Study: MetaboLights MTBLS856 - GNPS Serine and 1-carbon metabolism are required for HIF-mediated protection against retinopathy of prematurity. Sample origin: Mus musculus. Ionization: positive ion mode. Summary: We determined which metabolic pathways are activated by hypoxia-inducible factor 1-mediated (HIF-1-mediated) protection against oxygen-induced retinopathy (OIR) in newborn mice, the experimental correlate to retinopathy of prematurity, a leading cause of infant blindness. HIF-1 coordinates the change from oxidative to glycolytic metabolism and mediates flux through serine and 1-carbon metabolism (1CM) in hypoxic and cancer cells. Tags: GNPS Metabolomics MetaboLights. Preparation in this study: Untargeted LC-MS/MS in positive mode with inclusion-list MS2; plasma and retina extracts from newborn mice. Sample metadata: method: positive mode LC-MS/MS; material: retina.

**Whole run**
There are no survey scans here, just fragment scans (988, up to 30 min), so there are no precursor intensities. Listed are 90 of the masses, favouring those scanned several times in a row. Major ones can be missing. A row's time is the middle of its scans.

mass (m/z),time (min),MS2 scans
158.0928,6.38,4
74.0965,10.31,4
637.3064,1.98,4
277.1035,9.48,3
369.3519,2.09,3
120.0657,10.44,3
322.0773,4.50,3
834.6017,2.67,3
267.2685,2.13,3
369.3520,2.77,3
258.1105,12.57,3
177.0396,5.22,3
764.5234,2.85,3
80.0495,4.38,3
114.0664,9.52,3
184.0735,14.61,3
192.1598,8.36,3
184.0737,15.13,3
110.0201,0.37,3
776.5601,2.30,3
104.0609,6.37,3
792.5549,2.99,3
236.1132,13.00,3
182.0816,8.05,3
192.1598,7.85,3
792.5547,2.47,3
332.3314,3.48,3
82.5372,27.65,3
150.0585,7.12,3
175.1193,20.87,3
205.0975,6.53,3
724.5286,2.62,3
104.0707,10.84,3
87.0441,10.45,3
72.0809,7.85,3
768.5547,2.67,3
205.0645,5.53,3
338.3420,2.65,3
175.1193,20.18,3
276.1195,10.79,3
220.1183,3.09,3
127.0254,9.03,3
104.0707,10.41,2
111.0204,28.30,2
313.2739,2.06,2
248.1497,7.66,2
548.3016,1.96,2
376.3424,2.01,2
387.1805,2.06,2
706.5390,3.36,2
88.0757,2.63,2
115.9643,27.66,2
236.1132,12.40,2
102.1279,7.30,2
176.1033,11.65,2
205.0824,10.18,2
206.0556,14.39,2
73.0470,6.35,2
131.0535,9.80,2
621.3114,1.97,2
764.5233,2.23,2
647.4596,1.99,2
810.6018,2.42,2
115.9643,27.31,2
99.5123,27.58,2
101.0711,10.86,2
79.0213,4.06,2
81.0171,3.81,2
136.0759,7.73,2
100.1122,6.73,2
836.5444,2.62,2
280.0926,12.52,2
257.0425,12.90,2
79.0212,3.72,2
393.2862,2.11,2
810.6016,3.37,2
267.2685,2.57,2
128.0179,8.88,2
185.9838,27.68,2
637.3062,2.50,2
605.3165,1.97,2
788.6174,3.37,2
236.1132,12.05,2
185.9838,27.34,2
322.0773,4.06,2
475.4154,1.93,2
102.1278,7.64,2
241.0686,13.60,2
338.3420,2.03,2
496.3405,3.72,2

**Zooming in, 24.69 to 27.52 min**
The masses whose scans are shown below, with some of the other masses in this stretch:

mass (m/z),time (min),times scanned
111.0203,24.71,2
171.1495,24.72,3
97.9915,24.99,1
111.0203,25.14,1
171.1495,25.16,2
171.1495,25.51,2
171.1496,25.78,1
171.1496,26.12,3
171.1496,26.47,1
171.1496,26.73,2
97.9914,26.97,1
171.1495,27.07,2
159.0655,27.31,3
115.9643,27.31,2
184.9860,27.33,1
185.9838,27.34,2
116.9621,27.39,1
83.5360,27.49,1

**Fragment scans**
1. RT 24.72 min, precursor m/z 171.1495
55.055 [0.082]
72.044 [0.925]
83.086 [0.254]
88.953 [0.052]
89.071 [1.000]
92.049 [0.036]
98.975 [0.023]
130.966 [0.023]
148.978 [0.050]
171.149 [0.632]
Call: C9H19N2O+; most likely C9H18N2O as [M+H]+. No structure assigned. (p = 0.90).
Chance of each structure for C9H18N2O [M+H]+:
3-Cyclohexyl-1,1-dimethylurea, CN(C)C(=O)NC1CCCCC1, p=0.28
not listed, p=0.72
Peak assignments:
55.055 C4H7+
72.044 C3H6NO+ loss of C6H13N
83.086 C6H11+ loss of C3H8N2O
89.071 C3H9N2O+ loss of C6H10
171.149 precursor

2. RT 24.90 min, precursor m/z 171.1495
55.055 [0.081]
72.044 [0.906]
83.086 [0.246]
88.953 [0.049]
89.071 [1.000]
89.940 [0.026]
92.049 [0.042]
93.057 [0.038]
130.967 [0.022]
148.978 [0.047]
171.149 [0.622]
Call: C9H19N2O+; most likely C9H18N2O as [M+H]+. No structure assigned. (p = 0.90).
Chance of each structure for C9H18N2O [M+H]+:
3-Cyclohexyl-1,1-dimethylurea, CN(C)C(=O)NC1CCCCC1, p=0.28
not listed, p=0.72
Peak assignments:
55.055 C4H7+
72.044 C3H6NO+ loss of C6H13N
83.086 C6H11+ loss of C3H8N2O
89.071 C3H9N2O+ loss of C6H10
92.049 C6H6N+
171.149 precursor

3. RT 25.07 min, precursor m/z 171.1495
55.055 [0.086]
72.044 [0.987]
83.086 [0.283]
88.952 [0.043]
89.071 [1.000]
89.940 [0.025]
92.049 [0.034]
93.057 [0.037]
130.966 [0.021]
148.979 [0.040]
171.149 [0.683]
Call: C9H19N2O+; most likely C9H18N2O as [M+H]+. No structure assigned. (p = 0.90).
Chance of each structure for C9H18N2O [M+H]+:
3-Cyclohexyl-1,1-dimethylurea, CN(C)C(=O)NC1CCCCC1, p=0.28
not listed, p=0.72
Peak assignments:
55.055 C4H7+
72.044 C3H6NO+ loss of C6H13N
83.086 C6H11+ loss of C3H8N2O
89.071 C3H9N2O+ loss of C6H10
171.149 precursor

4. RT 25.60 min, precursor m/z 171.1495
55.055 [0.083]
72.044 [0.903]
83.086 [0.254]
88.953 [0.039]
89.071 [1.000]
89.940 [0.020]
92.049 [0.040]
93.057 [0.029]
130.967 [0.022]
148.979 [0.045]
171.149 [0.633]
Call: C9H19N2O+; most likely C9H18N2O as [M+H]+. No structure assigned. (p = 0.90).
Chance of each structure for C9H18N2O [M+H]+:
3-Cyclohexyl-1,1-dimethylurea, CN(C)C(=O)NC1CCCCC1, p=0.28
not listed, p=0.72
Peak assignments:
55.055 C4H7+
72.044 C3H6NO+ loss of C6H13N
83.086 C6H11+ loss of C3H8N2O
89.071 C3H9N2O+ loss of C6H10
171.149 precursor

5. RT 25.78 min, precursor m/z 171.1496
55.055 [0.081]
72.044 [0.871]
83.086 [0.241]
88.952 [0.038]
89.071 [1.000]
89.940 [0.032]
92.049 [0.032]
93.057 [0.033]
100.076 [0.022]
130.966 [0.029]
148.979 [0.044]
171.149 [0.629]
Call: C9H19N2O+; most likely C9H18N2O as [M+H]+. No structure assigned. (p = 0.90).
Chance of each structure for C9H18N2O [M+H]+:
3-Cyclohexyl-1,1-dimethylurea, CN(C)C(=O)NC1CCCCC1, p=0.28
not listed, p=0.72
Peak assignments:
55.055 C4H7+
72.044 C3H6NO+ loss of C6H13N
83.086 C6H11+ loss of C3H8N2O
89.071 C3H9N2O+ loss of C6H10
171.149 precursor

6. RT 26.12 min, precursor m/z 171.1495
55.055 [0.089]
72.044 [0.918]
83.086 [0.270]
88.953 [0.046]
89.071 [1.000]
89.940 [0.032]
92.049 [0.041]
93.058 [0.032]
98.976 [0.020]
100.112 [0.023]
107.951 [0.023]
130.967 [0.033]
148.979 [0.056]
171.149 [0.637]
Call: C9H19N2O+; most likely C9H18N2O as [M+H]+. No structure assigned. (p = 0.90).
Chance of each structure for C9H18N2O [M+H]+:
3-Cyclohexyl-1,1-dimethylurea, CN(C)C(=O)NC1CCCCC1, p=0.28
not listed, p=0.72
Peak assignments:
55.055 C4H7+
72.044 C3H6NO+ loss of C6H13N
83.086 C6H11+ loss of C3H8N2O
89.071 C3H9N2O+ loss of C6H10
92.049 C6H6N+
171.149 precursor

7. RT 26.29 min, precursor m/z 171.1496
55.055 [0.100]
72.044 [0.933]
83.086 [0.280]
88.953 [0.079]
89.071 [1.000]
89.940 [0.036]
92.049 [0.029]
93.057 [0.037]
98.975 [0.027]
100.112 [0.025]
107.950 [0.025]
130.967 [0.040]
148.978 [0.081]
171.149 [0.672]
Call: C9H19N2O+; most likely C9H18N2O as [M+H]+. No structure assigned. (p = 0.89).
Chance of each structure for C9H18N2O [M+H]+:
3-Cyclohexyl-1,1-dimethylurea, CN(C)C(=O)NC1CCCCC1, p=0.28
not listed, p=0.72
Peak assignments:
55.055 C4H7+
72.044 C3H6NO+ loss of C6H13N
83.086 C6H11+ loss of C3H8N2O
89.071 C3H9N2O+ loss of C6H10
171.149 precursor

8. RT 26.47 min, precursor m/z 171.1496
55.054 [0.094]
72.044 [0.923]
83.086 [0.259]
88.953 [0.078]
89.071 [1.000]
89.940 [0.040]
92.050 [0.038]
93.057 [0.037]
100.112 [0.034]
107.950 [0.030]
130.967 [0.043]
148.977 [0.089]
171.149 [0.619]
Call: C9H19N2O+; most likely C9H18N2O as [M+H]+. No structure assigned. (p = 0.89).
Chance of each structure for C9H18N2O [M+H]+:
3-Cyclohexyl-1,1-dimethylurea, CN(C)C(=O)NC1CCCCC1, p=0.28
not listed, p=0.72
Peak assignments:
55.054 C4H7+
72.044 C3H6NO+ loss of C6H13N
83.086 C6H11+ loss of C3H8N2O
89.071 C3H9N2O+ loss of C6H10
171.149 precursor

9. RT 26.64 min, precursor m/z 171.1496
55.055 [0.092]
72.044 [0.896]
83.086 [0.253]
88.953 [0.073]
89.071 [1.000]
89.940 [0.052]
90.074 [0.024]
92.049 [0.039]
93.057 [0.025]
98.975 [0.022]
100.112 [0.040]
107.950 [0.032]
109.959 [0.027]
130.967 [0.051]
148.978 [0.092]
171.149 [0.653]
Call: C9H19N2O+; most likely C9H18N2O as [M+H]+. No structure assigned. (p = 0.89).
Chance of each structure for C9H18N2O [M+H]+:
3-Cyclohexyl-1,1-dimethylurea, CN(C)C(=O)NC1CCCCC1, p=0.28
not listed, p=0.72
Peak assignments:
55.055 C4H7+
72.044 C3H6NO+ loss of C6H13N
83.086 C6H11+ loss of C3H8N2O
89.071 C3H9N2O+ loss of C6H10
100.112 C6H14N+ loss of C3H5NO
171.149 precursor

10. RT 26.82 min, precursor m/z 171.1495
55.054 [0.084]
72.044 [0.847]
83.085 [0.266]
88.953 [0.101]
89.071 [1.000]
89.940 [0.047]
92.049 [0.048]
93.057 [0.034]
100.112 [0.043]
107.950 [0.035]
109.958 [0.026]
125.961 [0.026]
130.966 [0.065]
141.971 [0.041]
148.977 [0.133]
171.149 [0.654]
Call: C9H19N2O+; most likely C9H18N2O as [M+H]+. No structure assigned. (p = 0.89).
Chance of each structure for C9H18N2O [M+H]+:
3-Cyclohexyl-1,1-dimethylurea, CN(C)C(=O)NC1CCCCC1, p=0.27
not listed, p=0.73
Peak assignments:
55.054 C4H7+
72.044 C3H6NO+ loss of C6H13N
83.085 C6H11+ loss of C3H8N2O
89.071 C3H9N2O+ loss of C6H10
92.049 C6H6N+
100.112 C6H14N+ loss of C3H5NO
171.149 precursor

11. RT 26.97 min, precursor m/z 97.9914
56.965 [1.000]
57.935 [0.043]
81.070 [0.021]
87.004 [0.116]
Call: Probably not a sample metabolite as such: magnesium adduct ion, MgC2H4NS+. This scan alone may not settle the call. (p = 0.89)

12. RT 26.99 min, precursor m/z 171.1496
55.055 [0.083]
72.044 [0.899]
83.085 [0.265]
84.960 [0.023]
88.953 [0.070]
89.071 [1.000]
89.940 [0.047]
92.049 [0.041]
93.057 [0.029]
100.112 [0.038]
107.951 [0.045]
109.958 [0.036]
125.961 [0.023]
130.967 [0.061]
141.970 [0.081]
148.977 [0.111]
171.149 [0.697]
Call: C9H19N2O+; most likely C9H18N2O as [M+H]+. No structure assigned. (p = 0.89).
Chance of each structure for C9H18N2O [M+H]+:
3-Cyclohexyl-1,1-dimethylurea, CN(C)C(=O)NC1CCCCC1, p=0.27
not listed, p=0.73
Peak assignments:
55.055 C4H7+
72.044 C3H6NO+ loss of C6H13N
83.085 C6H11+ loss of C3H8N2O
89.071 C3H9N2O+ loss of C6H10
92.049 C6H6N+
171.149 precursor

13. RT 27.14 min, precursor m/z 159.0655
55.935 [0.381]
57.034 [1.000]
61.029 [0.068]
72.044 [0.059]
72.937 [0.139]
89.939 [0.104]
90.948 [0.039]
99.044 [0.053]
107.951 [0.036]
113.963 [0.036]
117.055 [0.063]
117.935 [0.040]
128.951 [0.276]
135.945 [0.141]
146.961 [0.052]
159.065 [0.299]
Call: Ion formula C7H11O4+; adduct and structure open.

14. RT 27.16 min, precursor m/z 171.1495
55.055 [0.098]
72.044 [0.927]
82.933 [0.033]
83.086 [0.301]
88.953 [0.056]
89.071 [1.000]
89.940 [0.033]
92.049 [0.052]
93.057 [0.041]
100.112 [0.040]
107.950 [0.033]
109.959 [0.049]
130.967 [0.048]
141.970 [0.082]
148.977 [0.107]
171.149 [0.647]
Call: C9H19N2O+; most likely C9H18N2O as [M+H]+. No structure assigned. (p = 0.88).
Chance of each structure for C9H18N2O [M+H]+:
3-Cyclohexyl-1,1-dimethylurea, CN(C)C(=O)NC1CCCCC1, p=0.27
not listed, p=0.73
Peak assignments:
55.055 C4H7+
72.044 C3H6NO+ loss of C6H13N
83.086 C6H11+ loss of C3H8N2O
89.071 C3H9N2O+ loss of C6H10
92.049 C6H6N+
100.112 C6H14N+ loss of C3H5NO
171.149 precursor

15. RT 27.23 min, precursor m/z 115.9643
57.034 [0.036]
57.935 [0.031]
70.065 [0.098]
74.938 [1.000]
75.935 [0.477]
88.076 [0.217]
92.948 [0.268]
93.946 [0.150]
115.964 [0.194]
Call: Reads as inorganic or metal-containing ion. (p = 0.80)

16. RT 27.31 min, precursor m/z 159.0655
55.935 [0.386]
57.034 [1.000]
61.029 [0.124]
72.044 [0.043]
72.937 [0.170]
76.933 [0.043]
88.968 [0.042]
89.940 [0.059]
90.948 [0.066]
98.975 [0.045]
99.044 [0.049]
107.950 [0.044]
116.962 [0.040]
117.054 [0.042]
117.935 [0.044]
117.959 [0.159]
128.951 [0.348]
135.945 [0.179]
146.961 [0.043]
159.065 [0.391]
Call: Tentative composition C7H11O4+.

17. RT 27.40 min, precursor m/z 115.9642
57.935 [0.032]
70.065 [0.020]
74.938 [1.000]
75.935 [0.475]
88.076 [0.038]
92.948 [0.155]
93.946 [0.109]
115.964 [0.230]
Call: Reads as inorganic or metal-containing ion. (p = 0.80)

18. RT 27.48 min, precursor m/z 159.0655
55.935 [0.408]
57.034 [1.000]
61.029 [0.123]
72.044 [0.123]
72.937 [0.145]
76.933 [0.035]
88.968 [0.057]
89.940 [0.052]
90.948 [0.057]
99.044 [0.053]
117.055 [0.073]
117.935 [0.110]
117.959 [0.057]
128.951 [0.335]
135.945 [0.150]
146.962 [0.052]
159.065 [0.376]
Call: Tentative composition C7H11O4+. This scan alone may not settle the call.

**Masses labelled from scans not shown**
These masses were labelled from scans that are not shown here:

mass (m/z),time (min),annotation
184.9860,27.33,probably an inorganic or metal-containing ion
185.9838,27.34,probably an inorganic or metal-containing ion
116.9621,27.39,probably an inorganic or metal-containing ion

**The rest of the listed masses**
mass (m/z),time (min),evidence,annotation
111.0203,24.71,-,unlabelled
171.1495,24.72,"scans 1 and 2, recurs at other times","probably C9H18N2O [M+H]+ (perhaps background, or a peak's tail)"
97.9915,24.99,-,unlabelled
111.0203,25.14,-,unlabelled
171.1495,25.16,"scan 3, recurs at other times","probably C9H18N2O [M+H]+ (perhaps background, or a peak's tail)"
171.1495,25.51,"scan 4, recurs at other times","probably C9H18N2O [M+H]+ (perhaps background, or a peak's tail)"
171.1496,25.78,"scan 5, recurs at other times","probably C9H18N2O [M+H]+ (perhaps background, or a peak's tail)"
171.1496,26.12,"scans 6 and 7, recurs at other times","probably C9H18N2O [M+H]+ (perhaps background, or a peak's tail)"
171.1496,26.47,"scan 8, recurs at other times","probably C9H18N2O [M+H]+ (perhaps background, or a peak's tail)"
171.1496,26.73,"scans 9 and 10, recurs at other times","probably C9H18N2O [M+H]+ (perhaps background, or a peak's tail)"
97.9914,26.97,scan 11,probably a magnesium adduct ion
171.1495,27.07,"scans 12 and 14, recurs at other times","probably C9H18N2O [M+H]+ (perhaps background, or a peak's tail)"
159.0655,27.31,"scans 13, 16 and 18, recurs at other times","probably C7H11O4+ (perhaps background, or a peak's tail)"
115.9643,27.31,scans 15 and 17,probably an inorganic or metal-containing ion
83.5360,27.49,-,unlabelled